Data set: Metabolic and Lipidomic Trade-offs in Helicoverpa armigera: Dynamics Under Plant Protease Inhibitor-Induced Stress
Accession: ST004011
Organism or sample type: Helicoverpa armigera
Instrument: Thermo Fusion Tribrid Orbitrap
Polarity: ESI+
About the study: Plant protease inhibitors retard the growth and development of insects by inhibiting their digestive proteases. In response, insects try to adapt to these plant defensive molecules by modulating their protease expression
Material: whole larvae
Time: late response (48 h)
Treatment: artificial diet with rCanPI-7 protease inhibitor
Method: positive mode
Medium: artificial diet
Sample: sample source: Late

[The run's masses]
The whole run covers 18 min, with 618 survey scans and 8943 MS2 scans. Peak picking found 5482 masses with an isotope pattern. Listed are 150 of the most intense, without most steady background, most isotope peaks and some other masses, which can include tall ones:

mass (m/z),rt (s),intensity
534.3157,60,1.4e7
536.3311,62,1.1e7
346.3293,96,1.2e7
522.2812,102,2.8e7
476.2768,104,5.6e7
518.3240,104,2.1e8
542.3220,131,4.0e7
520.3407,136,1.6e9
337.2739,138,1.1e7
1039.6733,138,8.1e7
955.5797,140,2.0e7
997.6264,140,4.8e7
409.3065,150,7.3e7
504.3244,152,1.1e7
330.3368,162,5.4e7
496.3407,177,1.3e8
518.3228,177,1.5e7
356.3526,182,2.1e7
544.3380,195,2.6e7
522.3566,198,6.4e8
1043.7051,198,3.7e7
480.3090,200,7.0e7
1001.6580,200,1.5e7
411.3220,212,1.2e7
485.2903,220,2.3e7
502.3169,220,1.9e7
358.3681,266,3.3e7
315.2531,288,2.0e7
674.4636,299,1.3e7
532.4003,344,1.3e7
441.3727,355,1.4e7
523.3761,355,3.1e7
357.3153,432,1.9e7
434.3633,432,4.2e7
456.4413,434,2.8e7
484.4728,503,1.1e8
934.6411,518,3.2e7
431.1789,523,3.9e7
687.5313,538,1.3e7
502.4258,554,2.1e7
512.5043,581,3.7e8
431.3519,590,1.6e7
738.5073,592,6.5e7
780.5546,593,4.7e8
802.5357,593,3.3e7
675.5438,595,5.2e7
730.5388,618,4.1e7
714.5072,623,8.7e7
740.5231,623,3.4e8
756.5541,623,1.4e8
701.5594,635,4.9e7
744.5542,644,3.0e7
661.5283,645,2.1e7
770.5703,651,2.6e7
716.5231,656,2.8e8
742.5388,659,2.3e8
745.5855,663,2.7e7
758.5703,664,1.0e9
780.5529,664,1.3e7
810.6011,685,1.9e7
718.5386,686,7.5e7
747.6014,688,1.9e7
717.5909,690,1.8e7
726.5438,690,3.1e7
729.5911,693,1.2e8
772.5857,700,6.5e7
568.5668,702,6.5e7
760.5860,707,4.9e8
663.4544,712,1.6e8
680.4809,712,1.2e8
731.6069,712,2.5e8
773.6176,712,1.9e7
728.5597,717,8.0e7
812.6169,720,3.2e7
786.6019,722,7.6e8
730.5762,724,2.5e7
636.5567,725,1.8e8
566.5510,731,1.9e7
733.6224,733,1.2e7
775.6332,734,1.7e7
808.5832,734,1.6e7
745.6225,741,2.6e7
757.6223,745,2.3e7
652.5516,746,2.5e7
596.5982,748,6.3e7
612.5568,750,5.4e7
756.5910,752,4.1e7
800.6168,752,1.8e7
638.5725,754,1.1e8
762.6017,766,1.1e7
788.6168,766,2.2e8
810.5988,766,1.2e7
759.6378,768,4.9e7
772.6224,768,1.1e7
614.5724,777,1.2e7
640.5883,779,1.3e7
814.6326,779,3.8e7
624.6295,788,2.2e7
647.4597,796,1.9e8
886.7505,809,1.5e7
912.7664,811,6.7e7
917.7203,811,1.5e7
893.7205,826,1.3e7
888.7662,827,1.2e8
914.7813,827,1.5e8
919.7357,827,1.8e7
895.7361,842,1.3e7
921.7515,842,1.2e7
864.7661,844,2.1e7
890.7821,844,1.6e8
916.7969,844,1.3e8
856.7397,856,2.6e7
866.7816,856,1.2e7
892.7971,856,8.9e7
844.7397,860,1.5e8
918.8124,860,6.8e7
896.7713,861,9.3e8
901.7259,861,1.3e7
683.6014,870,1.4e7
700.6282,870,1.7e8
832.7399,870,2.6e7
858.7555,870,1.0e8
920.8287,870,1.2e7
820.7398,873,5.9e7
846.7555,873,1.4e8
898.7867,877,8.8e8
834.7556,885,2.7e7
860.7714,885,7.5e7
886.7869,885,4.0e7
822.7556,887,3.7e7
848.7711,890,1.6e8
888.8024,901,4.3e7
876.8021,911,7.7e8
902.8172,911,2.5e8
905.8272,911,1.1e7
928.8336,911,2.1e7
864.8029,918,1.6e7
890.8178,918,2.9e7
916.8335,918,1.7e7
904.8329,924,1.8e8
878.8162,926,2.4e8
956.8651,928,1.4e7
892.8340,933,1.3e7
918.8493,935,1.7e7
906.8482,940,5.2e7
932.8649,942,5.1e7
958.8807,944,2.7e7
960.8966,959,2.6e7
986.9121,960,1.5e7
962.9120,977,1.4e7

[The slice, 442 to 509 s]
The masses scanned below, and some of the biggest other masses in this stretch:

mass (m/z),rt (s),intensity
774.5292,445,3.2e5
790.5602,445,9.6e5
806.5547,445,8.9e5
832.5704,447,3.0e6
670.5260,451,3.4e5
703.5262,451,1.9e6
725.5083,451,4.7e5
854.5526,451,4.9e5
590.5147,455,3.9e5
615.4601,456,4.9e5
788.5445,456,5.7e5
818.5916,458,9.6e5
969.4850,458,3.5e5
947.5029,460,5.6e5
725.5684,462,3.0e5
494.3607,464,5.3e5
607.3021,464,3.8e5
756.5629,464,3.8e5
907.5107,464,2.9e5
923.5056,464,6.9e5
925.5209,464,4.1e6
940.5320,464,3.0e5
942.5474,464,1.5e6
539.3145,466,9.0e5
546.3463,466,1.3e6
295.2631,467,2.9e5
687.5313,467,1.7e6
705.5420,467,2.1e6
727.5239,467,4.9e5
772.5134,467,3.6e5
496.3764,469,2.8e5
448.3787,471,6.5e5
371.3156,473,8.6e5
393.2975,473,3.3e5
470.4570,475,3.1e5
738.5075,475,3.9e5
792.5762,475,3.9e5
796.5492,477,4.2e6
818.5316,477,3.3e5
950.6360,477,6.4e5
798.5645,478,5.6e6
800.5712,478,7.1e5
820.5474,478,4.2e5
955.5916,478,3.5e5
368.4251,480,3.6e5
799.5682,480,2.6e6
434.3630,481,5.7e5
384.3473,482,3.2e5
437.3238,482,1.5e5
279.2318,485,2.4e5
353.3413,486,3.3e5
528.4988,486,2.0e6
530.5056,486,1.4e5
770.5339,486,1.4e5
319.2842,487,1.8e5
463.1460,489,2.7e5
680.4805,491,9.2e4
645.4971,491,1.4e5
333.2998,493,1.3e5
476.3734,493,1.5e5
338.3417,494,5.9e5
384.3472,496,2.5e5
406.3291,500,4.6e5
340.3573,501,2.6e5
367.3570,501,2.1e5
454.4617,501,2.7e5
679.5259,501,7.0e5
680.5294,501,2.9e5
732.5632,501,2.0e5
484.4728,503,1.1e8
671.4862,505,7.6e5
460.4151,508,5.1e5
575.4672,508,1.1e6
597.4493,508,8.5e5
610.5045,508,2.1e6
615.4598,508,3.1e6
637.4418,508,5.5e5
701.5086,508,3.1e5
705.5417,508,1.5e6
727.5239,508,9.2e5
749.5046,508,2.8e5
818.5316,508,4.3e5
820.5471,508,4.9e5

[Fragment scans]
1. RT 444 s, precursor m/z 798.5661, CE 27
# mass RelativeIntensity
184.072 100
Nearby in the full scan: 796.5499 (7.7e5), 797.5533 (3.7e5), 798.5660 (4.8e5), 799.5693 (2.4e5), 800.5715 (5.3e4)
[M+H]+ of PC 36:4;O, C44H80NO9P. Estimated probability 0.98.
Peaks: 184.072: C5H15NO4P+

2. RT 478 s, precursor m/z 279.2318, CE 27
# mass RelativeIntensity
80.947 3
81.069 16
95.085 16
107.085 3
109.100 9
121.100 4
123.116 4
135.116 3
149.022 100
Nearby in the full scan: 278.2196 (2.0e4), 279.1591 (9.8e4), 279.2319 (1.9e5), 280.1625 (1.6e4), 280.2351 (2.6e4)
Composition C18H31O2+; not identified further. Much of the strong signal is not assigned to this ion.

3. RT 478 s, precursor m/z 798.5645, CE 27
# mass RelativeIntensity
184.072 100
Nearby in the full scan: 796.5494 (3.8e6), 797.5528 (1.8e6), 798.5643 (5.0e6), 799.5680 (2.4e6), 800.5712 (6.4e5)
[M+H]+ of PC 36:4;O, C44H80NO9P. Estimated probability 0.98.
Peaks: 184.072: C5H15NO4P+

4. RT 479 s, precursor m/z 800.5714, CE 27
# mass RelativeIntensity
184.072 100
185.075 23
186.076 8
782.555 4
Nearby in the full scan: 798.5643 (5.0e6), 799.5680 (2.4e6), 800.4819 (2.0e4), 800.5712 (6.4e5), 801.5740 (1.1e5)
Likely the lipid PC 36:4;O (C44H80NO9P, [M+H]+). The selected precursor is its M+2 isotope peak. Estimated probability 0.83.

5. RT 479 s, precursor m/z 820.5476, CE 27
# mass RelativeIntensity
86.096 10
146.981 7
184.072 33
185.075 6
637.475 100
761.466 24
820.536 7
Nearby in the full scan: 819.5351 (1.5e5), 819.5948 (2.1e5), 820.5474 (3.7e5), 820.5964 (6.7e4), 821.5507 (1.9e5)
This mass peaks at the same time as that of scan 1, and the two masses fit one molecule, C44H80NO9P, as [M+H]+ there and [M+Na]+ here. [M+Na]+ of PC 36:4;O, C44H80NO9P. Another ion of the same compound would help confirm this. Estimated probability 0.91.
Peaks: 86.096: C5H12N+; 146.981: C2H5NaO4P+; 761.466: C41H71NaO9P+ (loss of C3H9N); 820.536: precursor

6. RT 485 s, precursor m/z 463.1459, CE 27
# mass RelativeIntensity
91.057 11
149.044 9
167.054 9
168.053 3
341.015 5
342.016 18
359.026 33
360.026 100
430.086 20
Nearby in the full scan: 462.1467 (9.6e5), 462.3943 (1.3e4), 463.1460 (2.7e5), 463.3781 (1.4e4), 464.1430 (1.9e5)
Likely siloxane background ion. Estimated probability 0.95.

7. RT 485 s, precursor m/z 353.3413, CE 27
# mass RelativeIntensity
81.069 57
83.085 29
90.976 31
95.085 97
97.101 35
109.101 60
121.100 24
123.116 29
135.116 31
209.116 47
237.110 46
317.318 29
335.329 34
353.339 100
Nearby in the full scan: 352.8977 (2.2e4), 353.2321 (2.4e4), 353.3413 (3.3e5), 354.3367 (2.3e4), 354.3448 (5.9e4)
C23H45O2+; most likely C23H44O2 as [M+H]+. No structure assigned. Estimated probability 0.77.
Structure candidates for C23H44O2 [M+H]+, most likely first: tricosane-2,21-dione, CCC(=O)CCCCCCCCCCCCCCCCCCC(C)=O (0.11); other (0.89)
Peaks: 81.069: C6H9+; 83.085: C6H11+; 95.085: C7H11+; 97.101: C7H13+; 109.101: C8H13+; 121.100: C9H13+; 123.116: C9H15+; 135.116: C10H15+; 317.318: C23H41+ (loss of 2 H2O); 335.329: C23H43O+ (loss of H2O); 353.339: precursor

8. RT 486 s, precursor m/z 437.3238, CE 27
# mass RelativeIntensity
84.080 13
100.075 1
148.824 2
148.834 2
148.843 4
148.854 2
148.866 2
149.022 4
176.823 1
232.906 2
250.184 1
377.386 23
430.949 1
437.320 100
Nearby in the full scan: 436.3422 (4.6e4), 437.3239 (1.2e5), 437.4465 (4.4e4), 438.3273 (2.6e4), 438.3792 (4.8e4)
Low-mass fragments fit 100.075 C5H10NO+, 84.080 C5H10N+. Often a marker: 84.080 (lysine or pipecolate immonium); isomers are possible.

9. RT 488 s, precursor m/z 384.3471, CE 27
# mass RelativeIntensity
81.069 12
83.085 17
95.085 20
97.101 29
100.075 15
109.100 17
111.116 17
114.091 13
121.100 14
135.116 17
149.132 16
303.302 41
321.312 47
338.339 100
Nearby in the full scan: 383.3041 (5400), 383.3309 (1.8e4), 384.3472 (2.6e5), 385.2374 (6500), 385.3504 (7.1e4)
C23H46NO3+; most likely C23H45NO3 as [M+H]+. No structure assigned. Estimated probability 0.93.
Structure candidates for C23H45NO3 [M+H]+, most likely first: 23-amino-23-oxotricosanoic acid, NC(=O)CCCCCCCCCCCCCCCCCCCCCC(=O)O (0.13); other (0.87)
Peaks: 81.069: C6H9+; 83.085: C6H11+; 95.085: C7H11+; 97.101: C7H13+; 100.075: C5H10NO+; 109.100: C8H13+; 111.116: C8H15+; 114.091: C6H12NO+; 121.100: C9H13+; 135.116: C10H15+; 149.132: C11H17+; 303.302: C22H39+; 321.312: C22H41O+ (loss of CH5NO2); 338.339: C22H44NO+ (loss of CH2O2)

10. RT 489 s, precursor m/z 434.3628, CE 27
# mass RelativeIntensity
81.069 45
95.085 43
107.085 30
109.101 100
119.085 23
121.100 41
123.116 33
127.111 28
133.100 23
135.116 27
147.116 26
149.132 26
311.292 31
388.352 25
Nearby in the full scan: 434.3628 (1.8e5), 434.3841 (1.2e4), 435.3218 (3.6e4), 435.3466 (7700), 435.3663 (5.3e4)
C27H48NO3+; most likely C27H44O3 as [M+NH4]+. No structure assigned. Estimated probability 0.74. Likely class: Prenol lipids.
Structure candidates for C27H44O3 [M+NH4]+, most likely first: Secalciferol, C=C1CCC(O)CC1=CC=C1CCCC2(C)C1CCC2C(C)CCC(O)C(C)(C)O (0.11); other (0.89)
Peaks: 81.069: C6H9+; 95.085: C7H11+; 107.085: C8H11+; 109.101: C8H13+; 119.085: C9H11+; 121.100: C9H13+; 123.116: C9H15+; 127.111: C8H15O+; 133.100: C10H13+; 135.116: C10H15+; 147.116: C11H15+; 149.132: C11H17+; 311.292: C20H39O2+ (loss of C7H9NO)

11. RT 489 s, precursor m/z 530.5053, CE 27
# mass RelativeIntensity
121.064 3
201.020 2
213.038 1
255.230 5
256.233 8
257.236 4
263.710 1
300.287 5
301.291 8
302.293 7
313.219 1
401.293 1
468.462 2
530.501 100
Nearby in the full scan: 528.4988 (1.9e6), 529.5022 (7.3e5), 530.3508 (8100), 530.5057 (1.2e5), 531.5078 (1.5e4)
Tentative composition C32H66NO4+. The selected precursor is its M+2 isotope peak.

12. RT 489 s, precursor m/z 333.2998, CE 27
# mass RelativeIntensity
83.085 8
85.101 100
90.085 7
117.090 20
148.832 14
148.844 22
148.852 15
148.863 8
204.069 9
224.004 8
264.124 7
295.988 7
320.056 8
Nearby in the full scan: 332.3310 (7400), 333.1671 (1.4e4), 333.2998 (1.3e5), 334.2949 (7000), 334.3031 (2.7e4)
Tentative composition C19H41O4+. Estimated probability 0.69.
Structure candidates for C19H40O4 [M+H]+, most likely first: 2-[2-(2-tridecoxyethoxy)ethoxy]ethanol, CCCCCCCCCCCCCOCCOCCOCCO (0.09); 1-[1-(1-decoxypropan-2-yloxy)propan-2-yloxy]propan-2-ol, CCCCCCCCCCOCC(C)OCC(C)OCC(C)O (0.09); other (0.82)
Peaks: 83.085: C6H11+; 85.101: C6H13+; 117.090: C6H13O2+

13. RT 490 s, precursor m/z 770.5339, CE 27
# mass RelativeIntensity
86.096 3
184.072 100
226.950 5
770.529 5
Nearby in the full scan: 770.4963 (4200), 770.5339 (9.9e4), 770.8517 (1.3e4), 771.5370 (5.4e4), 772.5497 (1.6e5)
Likely the lipid PC 34:4;O (C42H76NO9P, [M+H]+). Estimated probability 0.73.
Peaks: 184.072: C5H15NO4P+; 770.529: precursor

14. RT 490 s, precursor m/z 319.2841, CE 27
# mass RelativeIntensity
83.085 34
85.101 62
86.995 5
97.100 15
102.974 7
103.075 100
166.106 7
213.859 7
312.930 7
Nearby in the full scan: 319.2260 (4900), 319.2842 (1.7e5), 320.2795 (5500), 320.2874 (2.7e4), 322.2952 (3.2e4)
C18H39O4+; most likely C18H38O4 as [M+H]+. No structure assigned. Estimated probability 0.95. Likely class: Organooxygen compounds.
Structure candidates for C18H38O4 [M+H]+, most likely first: 1-[2-[2-(2-methoxyethoxy)ethoxy]ethoxy]undecane, CCCCCCCCCCCOCCOCCOCCOC (0.11); other (0.89)
Peaks: 83.085: C6H11+; 85.101: C6H13+; 97.100: C7H13+; 103.075: C5H11O2+

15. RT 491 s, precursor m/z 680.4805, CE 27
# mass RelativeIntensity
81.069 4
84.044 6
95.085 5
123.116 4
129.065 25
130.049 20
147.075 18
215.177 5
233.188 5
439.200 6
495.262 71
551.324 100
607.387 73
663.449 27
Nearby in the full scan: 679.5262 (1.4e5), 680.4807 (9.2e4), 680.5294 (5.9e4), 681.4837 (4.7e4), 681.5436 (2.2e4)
Composition C42H67NO4P+; not identified further. Another ion of the same compound would help confirm this. Estimated probability 0.97.
Peaks: 81.069: C6H9+; 95.085: C7H11+; 123.116: C9H15+; 233.188: C16H25O+; 439.200: C26H32O4P+; 495.262: C30H40O4P+ (loss of C12H27N); 551.324: C34H48O4P+ (loss of C8H19N); 607.387: C38H56O4P+ (loss of C4H11N); 663.449: C42H64O4P+ (loss of NH3)

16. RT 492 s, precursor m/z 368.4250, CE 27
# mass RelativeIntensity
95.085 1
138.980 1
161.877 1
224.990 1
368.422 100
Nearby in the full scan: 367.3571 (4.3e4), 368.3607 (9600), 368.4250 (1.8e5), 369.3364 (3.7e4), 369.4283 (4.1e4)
Tentative composition C25H54N+.

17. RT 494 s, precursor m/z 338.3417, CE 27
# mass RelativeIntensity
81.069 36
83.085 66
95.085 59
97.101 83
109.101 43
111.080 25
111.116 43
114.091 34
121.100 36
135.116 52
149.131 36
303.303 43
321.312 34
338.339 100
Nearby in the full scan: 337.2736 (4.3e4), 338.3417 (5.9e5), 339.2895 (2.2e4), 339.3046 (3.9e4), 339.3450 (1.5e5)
Composition C22H44NO+; not identified further. Estimated probability 1.00. Likely class: Fatty Acyls. Possibly formed in the source.
Peaks: 81.069: C6H9+; 83.085: C6H11+; 95.085: C7H11+; 97.101: C7H13+; 109.101: C8H13+; 111.080: C7H11O+; 111.116: C8H15+; 114.091: C6H12NO+; 121.100: C9H13+; 135.116: C10H15+; 149.131: C11H17+; 303.303: C22H39+ (loss of H2O + NH3); 321.312: C22H41O+ (loss of NH3); 338.339: precursor

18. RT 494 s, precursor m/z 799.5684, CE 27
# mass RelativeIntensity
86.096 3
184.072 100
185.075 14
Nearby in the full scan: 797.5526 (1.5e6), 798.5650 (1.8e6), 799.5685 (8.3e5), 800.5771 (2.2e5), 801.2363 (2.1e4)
[M+H]+ of PC 36:4;O, C44H80NO9P. The selected precursor is its M+1 isotope peak. Estimated probability 0.91.

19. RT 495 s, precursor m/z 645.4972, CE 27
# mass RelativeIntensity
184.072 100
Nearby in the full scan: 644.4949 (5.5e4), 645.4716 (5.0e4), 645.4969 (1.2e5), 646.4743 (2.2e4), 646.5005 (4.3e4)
Lipid: SM 30:2;O2 (C35H69N2O6P, [M+H]+).
Peaks: 184.072: C5H15NO4P+

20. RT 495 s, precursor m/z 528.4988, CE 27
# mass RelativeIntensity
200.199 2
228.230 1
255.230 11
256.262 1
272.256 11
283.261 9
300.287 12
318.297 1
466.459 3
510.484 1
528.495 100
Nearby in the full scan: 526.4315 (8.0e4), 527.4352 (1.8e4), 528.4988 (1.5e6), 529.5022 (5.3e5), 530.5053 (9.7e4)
Tentative composition C32H66NO4+. Estimated probability 0.53.
Peaks: 200.199: C12H26NO+; 228.230: C14H30NO+; 255.230: C16H31O2+; 256.262: C16H34NO+; 272.256: C16H34NO2+; 283.261: C18H35O2+; 300.287: C18H38NO2+; 318.297: C18H40NO3+; 466.459: C30H60NO2+ (loss of C2H6O2); 510.484: C32H64NO3+ (loss of H2O); 528.495: precursor

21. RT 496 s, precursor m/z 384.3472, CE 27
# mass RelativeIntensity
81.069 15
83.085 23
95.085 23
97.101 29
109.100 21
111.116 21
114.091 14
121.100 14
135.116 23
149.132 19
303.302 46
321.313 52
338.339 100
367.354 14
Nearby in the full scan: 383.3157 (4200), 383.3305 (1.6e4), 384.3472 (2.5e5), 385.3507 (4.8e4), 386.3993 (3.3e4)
C23H46NO3+; most likely C23H45NO3 as [M+H]+. No structure assigned. Estimated probability 0.93.
Structure candidates for C23H45NO3 [M+H]+, most likely first: 23-amino-23-oxotricosanoic acid, NC(=O)CCCCCCCCCCCCCCCCCCCCCC(=O)O (0.13); other (0.87)
Peaks: 81.069: C6H9+; 83.085: C6H11+; 95.085: C7H11+; 97.101: C7H13+; 109.100: C8H13+; 111.116: C8H15+; 114.091: C6H12NO+; 121.100: C9H13+; 135.116: C10H15+; 149.132: C11H17+; 303.302: C22H39+; 321.313: C22H41O+ (loss of CH5NO2); 338.339: C22H44NO+ (loss of CH2O2)

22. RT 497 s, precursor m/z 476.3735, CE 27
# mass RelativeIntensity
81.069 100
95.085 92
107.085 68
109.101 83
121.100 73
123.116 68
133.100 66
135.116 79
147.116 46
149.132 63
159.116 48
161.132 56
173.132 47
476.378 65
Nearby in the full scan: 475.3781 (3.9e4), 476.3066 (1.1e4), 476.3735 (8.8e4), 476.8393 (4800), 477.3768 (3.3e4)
Low-mass fragments fit 173.132 C13H17+, 161.132 C12H17+, 159.116 C12H15+, 149.132 C11H17+, 147.116 C11H15+, 135.116 C10H15+, 133.100 C10H13+, 123.116 C9H15+, 121.100 C9H13+, 109.101 C8H13+, 107.085 C8H11+, 95.085 C7H11+, 81.069 C6H9+.

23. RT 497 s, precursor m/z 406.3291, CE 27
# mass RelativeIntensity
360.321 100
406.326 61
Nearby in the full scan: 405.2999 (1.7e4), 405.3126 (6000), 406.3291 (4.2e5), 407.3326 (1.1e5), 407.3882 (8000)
Tentative composition C23H45NNaO3+. Estimated probability 0.55.
Structure candidates for C23H45NO3 [M+Na]+, most likely first: Serinolamide A, CCCCCCCCCCCCCC=CCCC(=O)N(C)C(CO)COC (0.26); other (0.74)
Peaks: 360.321: C22H43NNaO+ (loss of CH2O2); 406.326: precursor

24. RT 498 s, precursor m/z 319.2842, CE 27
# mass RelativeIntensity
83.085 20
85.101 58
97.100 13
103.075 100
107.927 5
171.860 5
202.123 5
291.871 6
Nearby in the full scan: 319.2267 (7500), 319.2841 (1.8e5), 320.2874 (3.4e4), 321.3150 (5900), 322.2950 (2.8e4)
C18H39O4+; most likely C18H38O4 as [M+H]+. No structure assigned. Estimated probability 0.95. Likely class: Organooxygen compounds.
Structure candidates for C18H38O4 [M+H]+, most likely first: 1-[2-[2-(2-methoxyethoxy)ethoxy]ethoxy]undecane, CCCCCCCCCCCOCCOCCOCCOC (0.11); other (0.89)
Peaks: 83.085: C6H11+; 85.101: C6H13+; 97.100: C7H13+; 103.075: C5H11O2+

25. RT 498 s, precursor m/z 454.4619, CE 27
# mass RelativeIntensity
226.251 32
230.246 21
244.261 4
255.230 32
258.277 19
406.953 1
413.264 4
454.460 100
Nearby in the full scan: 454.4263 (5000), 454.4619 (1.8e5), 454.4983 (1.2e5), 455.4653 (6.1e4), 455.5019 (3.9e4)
Tentative composition C29H60NO2+. Estimated probability 0.76.
Peaks: 226.251: C15H32N+; 230.246: C14H32NO+; 244.261: C15H34NO+; 255.230: C16H31O2+ (loss of C13H29N); 258.277: C16H36NO+ (loss of C13H24O); 454.460: precursor

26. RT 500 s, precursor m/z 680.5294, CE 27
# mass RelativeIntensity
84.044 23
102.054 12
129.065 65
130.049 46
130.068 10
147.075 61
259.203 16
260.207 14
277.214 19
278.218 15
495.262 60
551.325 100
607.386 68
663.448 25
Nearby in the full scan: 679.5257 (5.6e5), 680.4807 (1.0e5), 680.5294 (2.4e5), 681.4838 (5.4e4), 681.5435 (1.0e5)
Low-mass fragments fit 147.075 C5H11N2O3+, 130.049 C5H8NO3+, 129.065 C5H9N2O2+, 102.054 C4H8NO2+, 84.044 C4H6NO+. Often a marker: 84.044 (glutamate or glutamine fragment); isomers are possible.

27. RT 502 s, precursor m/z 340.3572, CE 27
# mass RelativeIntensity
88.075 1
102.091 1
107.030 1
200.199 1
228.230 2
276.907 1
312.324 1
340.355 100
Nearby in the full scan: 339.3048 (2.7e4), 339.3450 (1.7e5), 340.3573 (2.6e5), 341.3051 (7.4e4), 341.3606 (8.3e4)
Composition C22H46NO+; not identified further. Estimated probability 0.98.
Structure candidates for C22H45NO [M+H]+, most likely first: N-octyltetradecanamide, CCCCCCCCCCCCCC(=O)NCCCCCCCC (0.38); N-decyldodecanamide, CCCCCCCCCCCC(=O)NCCCCCCCCCC (0.06); other (0.56)
Peaks: 88.075: C4H10NO+; 102.091: C5H12NO+; 200.199: C12H26NO+ (loss of C10H20); 228.230: C14H30NO+ (loss of C8H16); 312.324: C20H42NO+ (loss of C2H4); 340.355: precursor

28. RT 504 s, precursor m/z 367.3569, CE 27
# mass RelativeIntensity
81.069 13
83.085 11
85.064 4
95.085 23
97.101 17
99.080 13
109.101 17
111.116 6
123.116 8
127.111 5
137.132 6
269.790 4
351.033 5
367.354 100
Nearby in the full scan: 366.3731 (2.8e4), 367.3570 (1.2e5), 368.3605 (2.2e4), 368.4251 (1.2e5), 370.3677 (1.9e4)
Composition C24H47O2+; not identified further. Estimated probability 1.00.
Peaks: 81.069: C6H9+; 83.085: C6H11+; 85.064: C5H9O+; 95.085: C7H11+; 97.101: C7H13+; 99.080: C6H11O+; 109.101: C8H13+; 111.116: C8H15+; 123.116: C9H15+; 127.111: C8H15O+; 137.132: C10H17+; 367.354: precursor

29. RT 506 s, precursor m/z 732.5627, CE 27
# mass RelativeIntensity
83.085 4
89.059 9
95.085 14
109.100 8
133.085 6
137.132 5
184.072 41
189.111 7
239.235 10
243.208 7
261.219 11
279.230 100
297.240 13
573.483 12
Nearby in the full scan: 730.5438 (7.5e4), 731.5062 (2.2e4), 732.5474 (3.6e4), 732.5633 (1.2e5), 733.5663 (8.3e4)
Low-mass fragments fit 109.100 C8H13+, 95.085 C7H11+, 89.059 C4H9O2+.

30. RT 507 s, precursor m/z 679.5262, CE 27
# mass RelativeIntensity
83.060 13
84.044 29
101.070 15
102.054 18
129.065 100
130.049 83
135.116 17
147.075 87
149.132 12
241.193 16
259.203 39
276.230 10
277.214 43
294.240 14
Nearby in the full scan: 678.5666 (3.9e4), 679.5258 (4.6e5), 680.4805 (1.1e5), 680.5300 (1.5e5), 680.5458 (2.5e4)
Low-mass fragments fit 149.132 C11H17+, 147.075 C5H11N2O3+, 135.116 C10H15+, 130.049 C5H8NO3+, 129.065 C5H9N2O2+, 102.054 C4H8NO2+, 101.070 C4H9N2O+, 84.044 C4H6NO+, 83.060 C4H7N2+. Often a marker: 84.044 (glutamate or glutamine fragment); isomers are possible.

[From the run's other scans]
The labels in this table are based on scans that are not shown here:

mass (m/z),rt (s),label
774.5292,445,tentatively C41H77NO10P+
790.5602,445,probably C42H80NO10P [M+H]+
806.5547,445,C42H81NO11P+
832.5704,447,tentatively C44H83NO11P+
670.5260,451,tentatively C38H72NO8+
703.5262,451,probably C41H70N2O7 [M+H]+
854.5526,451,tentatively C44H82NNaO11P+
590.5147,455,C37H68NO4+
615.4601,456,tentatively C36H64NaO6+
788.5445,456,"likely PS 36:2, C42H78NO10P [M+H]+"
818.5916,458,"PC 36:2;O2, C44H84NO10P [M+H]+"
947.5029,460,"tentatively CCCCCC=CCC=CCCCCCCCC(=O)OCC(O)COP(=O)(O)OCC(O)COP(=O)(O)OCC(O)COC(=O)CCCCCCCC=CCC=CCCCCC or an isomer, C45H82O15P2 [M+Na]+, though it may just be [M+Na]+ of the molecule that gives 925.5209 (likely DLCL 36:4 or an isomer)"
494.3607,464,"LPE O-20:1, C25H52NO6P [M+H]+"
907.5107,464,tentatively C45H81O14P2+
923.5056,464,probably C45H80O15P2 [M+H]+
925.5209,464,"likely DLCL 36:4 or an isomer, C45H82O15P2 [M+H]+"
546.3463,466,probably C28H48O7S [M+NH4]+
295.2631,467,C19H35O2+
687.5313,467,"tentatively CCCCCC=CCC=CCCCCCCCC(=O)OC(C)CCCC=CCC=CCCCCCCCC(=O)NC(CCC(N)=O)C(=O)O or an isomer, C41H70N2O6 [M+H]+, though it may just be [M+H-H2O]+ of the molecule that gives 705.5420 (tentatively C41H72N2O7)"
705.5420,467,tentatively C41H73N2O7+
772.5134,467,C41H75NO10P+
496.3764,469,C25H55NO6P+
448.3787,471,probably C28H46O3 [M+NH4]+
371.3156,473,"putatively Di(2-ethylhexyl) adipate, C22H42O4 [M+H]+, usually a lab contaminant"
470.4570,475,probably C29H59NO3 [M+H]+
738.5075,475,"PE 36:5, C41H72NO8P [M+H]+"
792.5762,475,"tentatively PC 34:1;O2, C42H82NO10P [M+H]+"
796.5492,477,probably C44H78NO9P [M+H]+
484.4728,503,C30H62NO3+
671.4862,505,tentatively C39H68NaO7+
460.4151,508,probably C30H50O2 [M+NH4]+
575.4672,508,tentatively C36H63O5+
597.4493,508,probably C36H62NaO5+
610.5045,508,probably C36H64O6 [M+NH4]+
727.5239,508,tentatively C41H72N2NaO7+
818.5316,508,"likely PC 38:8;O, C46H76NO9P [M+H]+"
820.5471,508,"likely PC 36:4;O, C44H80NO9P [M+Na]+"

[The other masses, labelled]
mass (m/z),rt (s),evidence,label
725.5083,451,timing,probably [M+Na]+ of the molecule that gives 703.5262 (C41H70N2O7)
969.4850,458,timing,probably [M+2Na-H]+ of the molecule that gives 925.5209 (likely DLCL 36:4 or an isomer)
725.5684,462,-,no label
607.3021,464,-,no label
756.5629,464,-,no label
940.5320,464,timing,probably [M+NH4]+ of the molecule that gives 923.5056 (C45H80O15P2)
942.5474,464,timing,probably [M+NH4]+ of the molecule that gives 925.5209 (likely DLCL 36:4 or an isomer)
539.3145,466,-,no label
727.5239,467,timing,probably [M+Na]+ of the molecule that gives 705.5420 (tentatively C41H72N2O7)
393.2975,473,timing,"probably [M+Na]+ of the molecule that gives 371.3156 (putatively Di(2-ethylhexyl) adipate), usually a lab contaminant"
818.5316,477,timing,probably [M+Na]+ of the molecule that gives 796.5492 (C44H78NO9P)
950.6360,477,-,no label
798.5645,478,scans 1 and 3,"PC 36:4;O, C44H80NO9P [M+H]+"
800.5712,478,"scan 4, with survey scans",probably an isotope peak of 798.5645
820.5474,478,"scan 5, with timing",probably [M+Na]+ of the molecule that gives 798.5645 (PC 36:4;O)
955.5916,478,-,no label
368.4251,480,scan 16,tentatively C25H54N+
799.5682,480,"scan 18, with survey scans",probably an isotope peak of 798.5645
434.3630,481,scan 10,probably C27H44O3 [M+NH4]+
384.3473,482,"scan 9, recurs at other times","probably C23H45NO3 [M+H]+ (perhaps background, or a peak's tail)"
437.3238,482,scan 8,no label
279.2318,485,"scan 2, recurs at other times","probably C18H31O2+ (the spectrum may be mixed) (perhaps background, or a peak's tail)"
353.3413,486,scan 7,probably C23H44O2 [M+H]+
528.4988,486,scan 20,tentatively C32H66NO4+
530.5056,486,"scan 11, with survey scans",probably an isotope peak of 528.4988
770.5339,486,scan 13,"likely PC 34:4;O, C42H76NO9P [M+H]+"
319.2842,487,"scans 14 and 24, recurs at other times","probably C18H38O4 [M+H]+ (perhaps background, or a peak's tail)"
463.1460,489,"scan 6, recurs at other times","probably a siloxane background ion (perhaps background, or a peak's tail)"
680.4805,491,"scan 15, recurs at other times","probably C42H67NO4P+ (perhaps background, or a peak's tail)"
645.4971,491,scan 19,"SM 30:2;O2, C35H69N2O6P [M+H]+"
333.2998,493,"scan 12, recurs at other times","tentatively C19H41O4+ (perhaps background, or a peak's tail)"
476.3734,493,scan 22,no label
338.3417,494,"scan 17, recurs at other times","C22H44NO+ (perhaps background, or a peak's tail)"
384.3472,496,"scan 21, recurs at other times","probably C23H45NO3 [M+H]+ (perhaps background, or a peak's tail)"
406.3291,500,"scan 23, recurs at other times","tentatively C23H45NNaO3+ (perhaps background, or a peak's tail)"
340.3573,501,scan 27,C22H46NO+
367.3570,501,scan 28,C24H47O2+
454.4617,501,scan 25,tentatively C29H60NO2+
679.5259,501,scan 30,no label
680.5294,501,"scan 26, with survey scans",probably an isotope peak of 679.5259
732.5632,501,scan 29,no label
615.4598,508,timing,probably [M+Na]+ of the molecule that gives 610.5045 (C36H64O6)
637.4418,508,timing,probably [M+2Na-H]+ of the molecule that gives 610.5045 (C36H64O6)
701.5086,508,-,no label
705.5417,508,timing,probably [M+H]+ of the molecule that gives 727.5239 (tentatively C41H72N2O7)
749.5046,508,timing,probably [M+2Na-H]+ of the molecule that gives 727.5239 (tentatively C41H72N2O7)

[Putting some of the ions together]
- At 451 s, 2 masses probably come from one molecule, C41H70N2O7: 703.5262 [M+H]+ and 725.5083 [M+Na]+.
- At 464 s, 3 masses probably come from one molecule, likely DLCL 36:4 or an isomer (C45H82O15P2): 925.5209 [M+H]+, 942.5474 [M+NH4]+ and 969.4850 [M+2Na-H]+.
- At 464 s, 2 masses probably come from one molecule, C45H80O15P2: 923.5056 [M+H]+ and 940.5320 [M+NH4]+.
- At 467 s, 2 masses probably come from one molecule, C41H72N2O7: 705.5420 [M+H]+ and 727.5239 [M+Na]+.
- At 473 s, 2 masses probably come from one molecule, putatively Di(2-ethylhexyl) adipate (C22H42O4), usually a lab contaminant: 371.3156 [M+H]+ and 393.2975 [M+Na]+.
- At 477 s, 2 masses probably come from one molecule, C44H78NO9P: 796.5492 [M+H]+ and 818.5316 [M+Na]+.
- At 478 s, 2 masses probably come from one molecule, PC 36:4;O (C44H80NO9P): 798.5645 [M+H]+ and 820.5474 [M+Na]+.
- At 508 s, 3 masses probably come from one molecule, C36H64O6: 610.5045 [M+NH4]+, 615.4598 [M+Na]+ and 637.4418 [M+2Na-H]+.
- At 508 s, 3 masses probably come from one molecule, C41H72N2O7: 727.5239 [M+Na]+, 705.5417 [M+H]+ and 749.5046 [M+2Na-H]+.